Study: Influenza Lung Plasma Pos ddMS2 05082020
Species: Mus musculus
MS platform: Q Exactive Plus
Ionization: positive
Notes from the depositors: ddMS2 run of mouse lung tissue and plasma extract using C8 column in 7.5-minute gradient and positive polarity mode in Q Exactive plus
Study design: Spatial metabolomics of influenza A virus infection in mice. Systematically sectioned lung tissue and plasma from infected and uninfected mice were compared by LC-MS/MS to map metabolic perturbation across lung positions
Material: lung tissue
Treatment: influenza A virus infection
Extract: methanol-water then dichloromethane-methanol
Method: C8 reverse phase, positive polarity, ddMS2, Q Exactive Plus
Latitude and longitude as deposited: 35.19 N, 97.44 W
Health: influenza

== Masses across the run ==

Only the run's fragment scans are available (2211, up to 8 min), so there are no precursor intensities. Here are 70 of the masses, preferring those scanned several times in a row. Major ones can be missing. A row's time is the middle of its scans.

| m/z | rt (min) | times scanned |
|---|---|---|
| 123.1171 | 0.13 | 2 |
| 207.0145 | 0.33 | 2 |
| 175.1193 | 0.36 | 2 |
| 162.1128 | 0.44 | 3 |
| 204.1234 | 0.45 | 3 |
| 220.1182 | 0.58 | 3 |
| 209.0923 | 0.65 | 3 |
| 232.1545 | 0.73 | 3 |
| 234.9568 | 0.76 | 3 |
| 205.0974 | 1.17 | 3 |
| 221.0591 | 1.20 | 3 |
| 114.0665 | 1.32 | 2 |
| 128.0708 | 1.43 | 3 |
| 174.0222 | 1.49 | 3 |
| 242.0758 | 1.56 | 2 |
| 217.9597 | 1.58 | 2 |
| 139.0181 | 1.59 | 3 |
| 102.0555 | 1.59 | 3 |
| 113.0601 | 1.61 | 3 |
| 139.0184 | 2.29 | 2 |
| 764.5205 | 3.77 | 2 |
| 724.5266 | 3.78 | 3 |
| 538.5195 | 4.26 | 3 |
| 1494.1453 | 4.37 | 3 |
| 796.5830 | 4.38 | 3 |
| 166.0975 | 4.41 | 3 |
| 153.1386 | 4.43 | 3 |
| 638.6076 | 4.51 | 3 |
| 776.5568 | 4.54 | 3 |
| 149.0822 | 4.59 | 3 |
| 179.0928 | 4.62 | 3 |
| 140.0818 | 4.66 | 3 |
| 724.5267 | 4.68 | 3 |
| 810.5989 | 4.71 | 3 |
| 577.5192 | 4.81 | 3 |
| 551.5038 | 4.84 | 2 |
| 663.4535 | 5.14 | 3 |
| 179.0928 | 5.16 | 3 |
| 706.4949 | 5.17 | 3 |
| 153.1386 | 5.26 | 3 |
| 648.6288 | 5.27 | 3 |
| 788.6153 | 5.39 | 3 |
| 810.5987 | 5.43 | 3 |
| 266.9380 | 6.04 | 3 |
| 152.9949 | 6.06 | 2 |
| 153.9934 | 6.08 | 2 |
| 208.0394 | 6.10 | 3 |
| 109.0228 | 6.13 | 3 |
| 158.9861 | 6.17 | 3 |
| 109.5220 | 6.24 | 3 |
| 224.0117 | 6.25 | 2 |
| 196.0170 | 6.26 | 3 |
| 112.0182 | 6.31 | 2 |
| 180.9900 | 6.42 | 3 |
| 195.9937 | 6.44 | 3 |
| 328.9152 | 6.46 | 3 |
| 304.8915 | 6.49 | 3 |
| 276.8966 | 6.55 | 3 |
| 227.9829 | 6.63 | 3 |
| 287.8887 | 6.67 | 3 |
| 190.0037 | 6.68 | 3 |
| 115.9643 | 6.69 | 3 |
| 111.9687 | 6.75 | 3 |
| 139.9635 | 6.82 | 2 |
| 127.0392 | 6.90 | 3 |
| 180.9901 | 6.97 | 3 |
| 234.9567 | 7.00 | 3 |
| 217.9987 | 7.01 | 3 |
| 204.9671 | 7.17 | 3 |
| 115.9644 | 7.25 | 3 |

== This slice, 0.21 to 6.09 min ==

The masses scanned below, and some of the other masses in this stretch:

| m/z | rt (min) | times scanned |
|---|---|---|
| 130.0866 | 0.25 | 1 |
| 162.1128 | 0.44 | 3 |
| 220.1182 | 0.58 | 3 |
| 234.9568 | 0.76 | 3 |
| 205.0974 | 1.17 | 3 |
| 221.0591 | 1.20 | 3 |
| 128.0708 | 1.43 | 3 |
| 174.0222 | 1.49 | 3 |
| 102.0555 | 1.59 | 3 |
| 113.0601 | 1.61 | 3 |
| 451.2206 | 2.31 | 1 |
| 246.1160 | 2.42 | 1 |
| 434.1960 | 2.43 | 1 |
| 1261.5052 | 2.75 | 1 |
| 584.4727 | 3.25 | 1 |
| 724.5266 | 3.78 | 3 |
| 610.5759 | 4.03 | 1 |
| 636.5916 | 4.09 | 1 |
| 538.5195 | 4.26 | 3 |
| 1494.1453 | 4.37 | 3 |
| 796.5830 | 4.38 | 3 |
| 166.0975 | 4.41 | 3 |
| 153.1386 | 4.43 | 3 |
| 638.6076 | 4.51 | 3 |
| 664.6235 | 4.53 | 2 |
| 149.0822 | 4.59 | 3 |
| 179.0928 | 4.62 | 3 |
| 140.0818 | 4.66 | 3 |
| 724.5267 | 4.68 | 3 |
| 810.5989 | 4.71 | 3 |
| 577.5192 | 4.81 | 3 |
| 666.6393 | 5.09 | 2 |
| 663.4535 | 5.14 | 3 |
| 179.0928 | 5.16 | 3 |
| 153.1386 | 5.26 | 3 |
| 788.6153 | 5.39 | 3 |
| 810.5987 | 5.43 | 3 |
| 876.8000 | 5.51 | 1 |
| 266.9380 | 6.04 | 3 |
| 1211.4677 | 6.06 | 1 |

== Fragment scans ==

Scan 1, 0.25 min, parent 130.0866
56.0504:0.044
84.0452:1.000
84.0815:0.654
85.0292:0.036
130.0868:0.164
Ion formula C6H12NO2+; adduct and structure open. (p = 1.00). Likely class: Carboxylic acids and derivatives. May be an in-source fragment.
Peaks: m/z 130.0868 C6H12NO2+ precursor; m/z 84.0815 C5H10N+ (loss of CH2O2); m/z 84.0452 C4H6NO+ (loss of C2H6O); m/z 56.0504 C3H6N+ (loss of C3H6O2)

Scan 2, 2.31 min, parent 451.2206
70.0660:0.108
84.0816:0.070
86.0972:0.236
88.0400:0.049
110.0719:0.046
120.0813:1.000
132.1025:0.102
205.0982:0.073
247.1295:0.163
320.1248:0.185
C21H31N4O7+; most likely C21H30N4O7 as [M+H]+. No structure assigned. (p = 0.99). Likely class: Polypeptides.
Possible structures for C21H30N4O7 [M+H]+ (probability): CCC(C)C(NC(=O)C(CC(=O)O)NC(=O)CNC(=O)C(N)Cc1ccccc1)C(=O)O (in silico) (0.12); CC(C)CC(NC(=O)C(CC(=O)O)NC(=O)CNC(=O)C(N)Cc1ccccc1)C(=O)O (in silico) (0.03); something else (0.85)
Peaks: m/z 320.1248 C15H18N3O5+ (loss of C6H13NO2); m/z 247.1295 C10H19N2O5+; m/z 205.0982 C11H13N2O2+; m/z 132.1025 C6H14NO2+; m/z 120.0813 C8H10N+; m/z 110.0719 C5H8N3+; m/z 88.0400 C3H6NO2+; m/z 86.0972 C5H12N+; m/z 84.0816 C5H10N+; m/z 70.0660 C4H8N+

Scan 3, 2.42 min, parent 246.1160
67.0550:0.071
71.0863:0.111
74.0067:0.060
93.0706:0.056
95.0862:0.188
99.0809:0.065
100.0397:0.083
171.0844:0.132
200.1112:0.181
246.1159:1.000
Ion formula C11H20NO3S+; adduct and structure open. (p = 0.92).
Peaks: m/z 246.1159 C11H20NO3S+ precursor; m/z 200.1112 C10H18NOS+ (loss of CH2O2); m/z 171.0844 C9H15OS+ (loss of C2H5NO2); m/z 100.0397 C4H6NO2+ (loss of C7H14OS); m/z 99.0809 C6H11O+ (loss of C5H9NO2S); m/z 95.0862 C7H11+ (loss of C4H9NO3S); m/z 93.0706 C7H9+ (loss of C4H11NO3S); m/z 74.0067 C2H4NS+ (loss of C9H16O3); m/z 71.0863 C5H11+ (loss of C6H9NO3S); m/z 67.0550 C5H7+ (loss of C6H13NO3S)

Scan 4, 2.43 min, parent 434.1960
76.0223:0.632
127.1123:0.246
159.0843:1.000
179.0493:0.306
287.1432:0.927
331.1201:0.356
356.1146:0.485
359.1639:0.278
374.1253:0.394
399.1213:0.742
C18H32N3O7S+; most likely C18H31N3O7S as [M+H]+. No structure assigned. (p = 0.89). Likely class: Carboxylic acids and derivatives. This scan alone may not settle the call.
Possible structures for C18H31N3O7S [M+H]+ (probability): CCCCCC(=O)CCSCC(NC(=O)CCC(N)C(=O)O)C(=O)NCC(=O)O (in silico) (0.17); something else (0.83)
Peaks: m/z 359.1639 C16H27N2O5S+ (loss of C2H5NO2); m/z 331.1201 C13H21N3O5S+•; m/z 287.1432 C13H23N2O3S+ (loss of C5H9NO4); m/z 159.0843 C8H15OS+; m/z 127.1123 C8H15O+; m/z 76.0223 C2H6NS+

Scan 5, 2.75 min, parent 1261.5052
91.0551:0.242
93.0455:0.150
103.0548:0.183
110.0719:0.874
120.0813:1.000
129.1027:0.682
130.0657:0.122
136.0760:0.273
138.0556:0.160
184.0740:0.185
Fragments with one fitting formula: 130.0657 C9H8N+, 120.0813 C8H10N+, 110.0719 C5H8N3+, 103.0548 C8H7+, 93.0455 C5H5N2+, 91.0551 C7H7+. Often a marker: 120.0813 (phenylalanine immonium), 110.0719 (histidine immonium), 91.0551 (benzyl or tropylium); isomers are possible.

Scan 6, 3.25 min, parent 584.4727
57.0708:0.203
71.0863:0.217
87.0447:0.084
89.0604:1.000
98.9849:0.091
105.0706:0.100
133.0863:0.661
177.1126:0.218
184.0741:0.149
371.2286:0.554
Ion formula C30H66NO9+; adduct and structure open. (p = 0.97). Likely class: Organooxygen compounds.
Peaks: m/z 371.2286 C16H35O9+; m/z 177.1126 C8H17O4+; m/z 133.0863 C6H13O3+; m/z 105.0706 C8H9+; m/z 89.0604 C4H9O2+; m/z 87.0447 C4H7O2+; m/z 71.0863 C5H11+; m/z 57.0708 C4H9+

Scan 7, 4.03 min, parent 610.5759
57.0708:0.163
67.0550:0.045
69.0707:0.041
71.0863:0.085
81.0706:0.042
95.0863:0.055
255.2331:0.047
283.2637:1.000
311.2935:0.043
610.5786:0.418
Ion formula C38H76NO4+; adduct and structure open. (p = 1.00).
Peaks: m/z 610.5786 C38H76NO4+ precursor; m/z 283.2637 C18H35O2+; m/z 255.2331 C16H31O2+; m/z 95.0863 C7H11+; m/z 81.0706 C6H9+; m/z 71.0863 C5H11+; m/z 69.0707 C5H9+; m/z 67.0550 C5H7+; m/z 57.0708 C4H9+

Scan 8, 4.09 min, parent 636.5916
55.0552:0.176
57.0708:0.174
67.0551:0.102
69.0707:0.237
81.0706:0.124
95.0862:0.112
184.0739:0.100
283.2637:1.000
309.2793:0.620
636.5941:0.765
Formula only (level 4): ion C40H78NO4+; adduct uncertain.
Peaks: m/z 636.5941 C40H78NO4+ precursor; m/z 309.2793 C20H37O2+; m/z 283.2637 C18H35O2+; m/z 95.0862 C7H11+; m/z 81.0706 C6H9+; m/z 69.0707 C5H9+; m/z 67.0551 C5H7+; m/z 57.0708 C4H9+; m/z 55.0552 C4H7+

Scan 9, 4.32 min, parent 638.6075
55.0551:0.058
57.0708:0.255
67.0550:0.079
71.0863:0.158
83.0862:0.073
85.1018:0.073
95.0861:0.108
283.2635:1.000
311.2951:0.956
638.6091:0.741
Ion formula C40H80NO4+; adduct and structure open. (p = 0.95).
Peaks: m/z 638.6091 C40H80NO4+ precursor; m/z 311.2951 C20H39O2+; m/z 283.2635 C18H35O2+; m/z 95.0861 C7H11+; m/z 85.1018 C6H13+; m/z 83.0862 C6H11+; m/z 71.0863 C5H11+; m/z 67.0550 C5H7+; m/z 57.0708 C4H9+; m/z 55.0551 C4H7+

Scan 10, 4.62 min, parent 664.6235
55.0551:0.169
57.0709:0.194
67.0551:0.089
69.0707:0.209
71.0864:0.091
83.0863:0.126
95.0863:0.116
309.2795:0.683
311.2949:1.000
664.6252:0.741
C42H82NO4+; most likely C42H82NO4 as [M]+. No structure assigned. (p = 0.79).
Possible structures for C42H82NO4 [M]+ (probability): CCCCCCCCC=CCCCCCCCC(=O)OCC[N+](C)(C)CCOC(=O)CCCCCCCCCCCCCCCCC (in silico) (0.20); something else (0.80)
Peaks: m/z 664.6252 C42H82NO4+ precursor; m/z 311.2949 C20H39O2+; m/z 309.2795 C20H37O2+; m/z 95.0863 C7H11+; m/z 83.0863 C6H11+; m/z 71.0864 C5H11+; m/z 69.0707 C5H9+; m/z 67.0551 C5H7+; m/z 57.0709 C4H9+; m/z 55.0551 C4H7+

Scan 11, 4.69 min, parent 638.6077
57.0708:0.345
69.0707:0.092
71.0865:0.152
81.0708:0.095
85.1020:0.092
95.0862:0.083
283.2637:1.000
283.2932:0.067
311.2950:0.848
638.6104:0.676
Ion formula C40H80NO4+; adduct and structure open. (p = 0.95).
Peaks: m/z 638.6104 C40H80NO4+ precursor; m/z 311.2950 C20H39O2+; m/z 283.2637 C18H35O2+; m/z 95.0862 C7H11+; m/z 85.1020 C6H13+; m/z 81.0708 C6H9+; m/z 71.0865 C5H11+; m/z 69.0707 C5H9+; m/z 57.0708 C4H9+

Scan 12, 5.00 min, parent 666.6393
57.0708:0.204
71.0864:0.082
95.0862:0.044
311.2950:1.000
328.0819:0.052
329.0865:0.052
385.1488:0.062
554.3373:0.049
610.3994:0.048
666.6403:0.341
[M]+ of C42H84NO4; a weak lead is dimethylbis[2-(octadecanoyloxy)ethyl]azanium, CCCCCCCCCCCCCCCCCC(=O)OCC[N+](C)(C)CCOC(=O)CCCCCCCCCCCCCCCCC or something close to it. (p = 0.56). Likely class: Fatty Acyls.
Peaks: m/z 666.6403 C42H84NO4+ precursor; m/z 311.2950 C20H39O2+; m/z 95.0862 C7H11+; m/z 71.0864 C5H11+; m/z 57.0708 C4H9+

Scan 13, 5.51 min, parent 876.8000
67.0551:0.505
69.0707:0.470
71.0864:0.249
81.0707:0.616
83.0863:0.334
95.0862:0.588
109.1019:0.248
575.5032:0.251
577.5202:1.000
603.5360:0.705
Ion formula C55H106NO6+; adduct and structure open. (p = 1.00).
Peaks: m/z 603.5360 C39H71O4+; m/z 577.5202 C37H69O4+; m/z 109.1019 C8H13+; m/z 95.0862 C7H11+; m/z 83.0863 C6H11+; m/z 81.0707 C6H9+; m/z 71.0864 C5H11+; m/z 69.0707 C5H9+; m/z 67.0551 C5H7+

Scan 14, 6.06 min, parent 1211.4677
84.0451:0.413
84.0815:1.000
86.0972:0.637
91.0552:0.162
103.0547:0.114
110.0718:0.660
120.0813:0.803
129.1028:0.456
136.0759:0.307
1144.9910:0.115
Fragments with one fitting formula: 120.0813 C8H10N+, 110.0718 C5H8N3+, 103.0547 C8H7+, 91.0552 C7H7+, 86.0972 C5H12N+, 84.0815 C5H10N+, 84.0451 C4H6NO+. Often a marker: 120.0813 (phenylalanine immonium), 110.0718 (histidine immonium), 91.0552 (benzyl or tropylium); isomers are possible.

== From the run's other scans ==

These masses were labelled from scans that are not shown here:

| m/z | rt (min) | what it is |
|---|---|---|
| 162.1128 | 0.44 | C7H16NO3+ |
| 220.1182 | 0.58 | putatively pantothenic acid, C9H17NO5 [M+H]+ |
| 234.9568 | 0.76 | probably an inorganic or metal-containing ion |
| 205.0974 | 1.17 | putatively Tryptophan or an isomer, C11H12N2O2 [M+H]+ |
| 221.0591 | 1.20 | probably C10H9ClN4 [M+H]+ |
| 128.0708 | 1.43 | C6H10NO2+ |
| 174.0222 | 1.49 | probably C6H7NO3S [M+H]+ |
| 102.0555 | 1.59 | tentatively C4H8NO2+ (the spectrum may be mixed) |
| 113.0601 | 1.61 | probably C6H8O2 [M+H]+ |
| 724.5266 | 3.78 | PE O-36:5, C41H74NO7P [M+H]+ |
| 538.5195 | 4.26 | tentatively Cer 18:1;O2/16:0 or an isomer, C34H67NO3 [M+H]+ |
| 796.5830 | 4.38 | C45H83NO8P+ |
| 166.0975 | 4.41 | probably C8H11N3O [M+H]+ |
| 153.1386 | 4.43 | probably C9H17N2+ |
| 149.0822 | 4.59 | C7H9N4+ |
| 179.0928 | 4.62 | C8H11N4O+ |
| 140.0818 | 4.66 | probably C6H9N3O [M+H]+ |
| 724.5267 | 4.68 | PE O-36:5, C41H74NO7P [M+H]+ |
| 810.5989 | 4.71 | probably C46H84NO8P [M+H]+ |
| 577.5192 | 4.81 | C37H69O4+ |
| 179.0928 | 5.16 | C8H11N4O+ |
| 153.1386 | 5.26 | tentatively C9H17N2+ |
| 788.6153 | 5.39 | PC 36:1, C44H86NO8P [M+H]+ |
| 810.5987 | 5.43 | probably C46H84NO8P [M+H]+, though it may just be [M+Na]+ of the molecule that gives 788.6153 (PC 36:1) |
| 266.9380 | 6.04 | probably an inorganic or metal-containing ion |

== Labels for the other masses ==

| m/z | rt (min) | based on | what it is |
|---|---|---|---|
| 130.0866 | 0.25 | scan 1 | C6H12NO2+ |
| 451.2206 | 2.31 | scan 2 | probably C21H30N4O7 [M+H]+ |
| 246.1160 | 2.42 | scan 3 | C11H20NO3S+ |
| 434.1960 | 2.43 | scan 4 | probably C18H31N3O7S [M+H]+ |
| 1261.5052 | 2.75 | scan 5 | no label |
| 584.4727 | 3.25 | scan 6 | C30H66NO9+ |
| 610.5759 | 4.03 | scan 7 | C38H76NO4+ |
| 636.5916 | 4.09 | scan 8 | C40H78NO4+ |
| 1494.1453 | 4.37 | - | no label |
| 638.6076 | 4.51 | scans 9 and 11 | C40H80NO4+ |
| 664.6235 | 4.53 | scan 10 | probably C42H82NO4 [M]+ |
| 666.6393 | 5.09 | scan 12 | tentatively dimethylbis[2-(octadecanoyloxy)ethyl]azanium or an isomer, C42H84NO4 [M]+, usually a lab contaminant |
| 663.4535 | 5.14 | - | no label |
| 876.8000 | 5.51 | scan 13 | C55H106NO6+ |
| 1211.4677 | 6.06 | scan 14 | no label |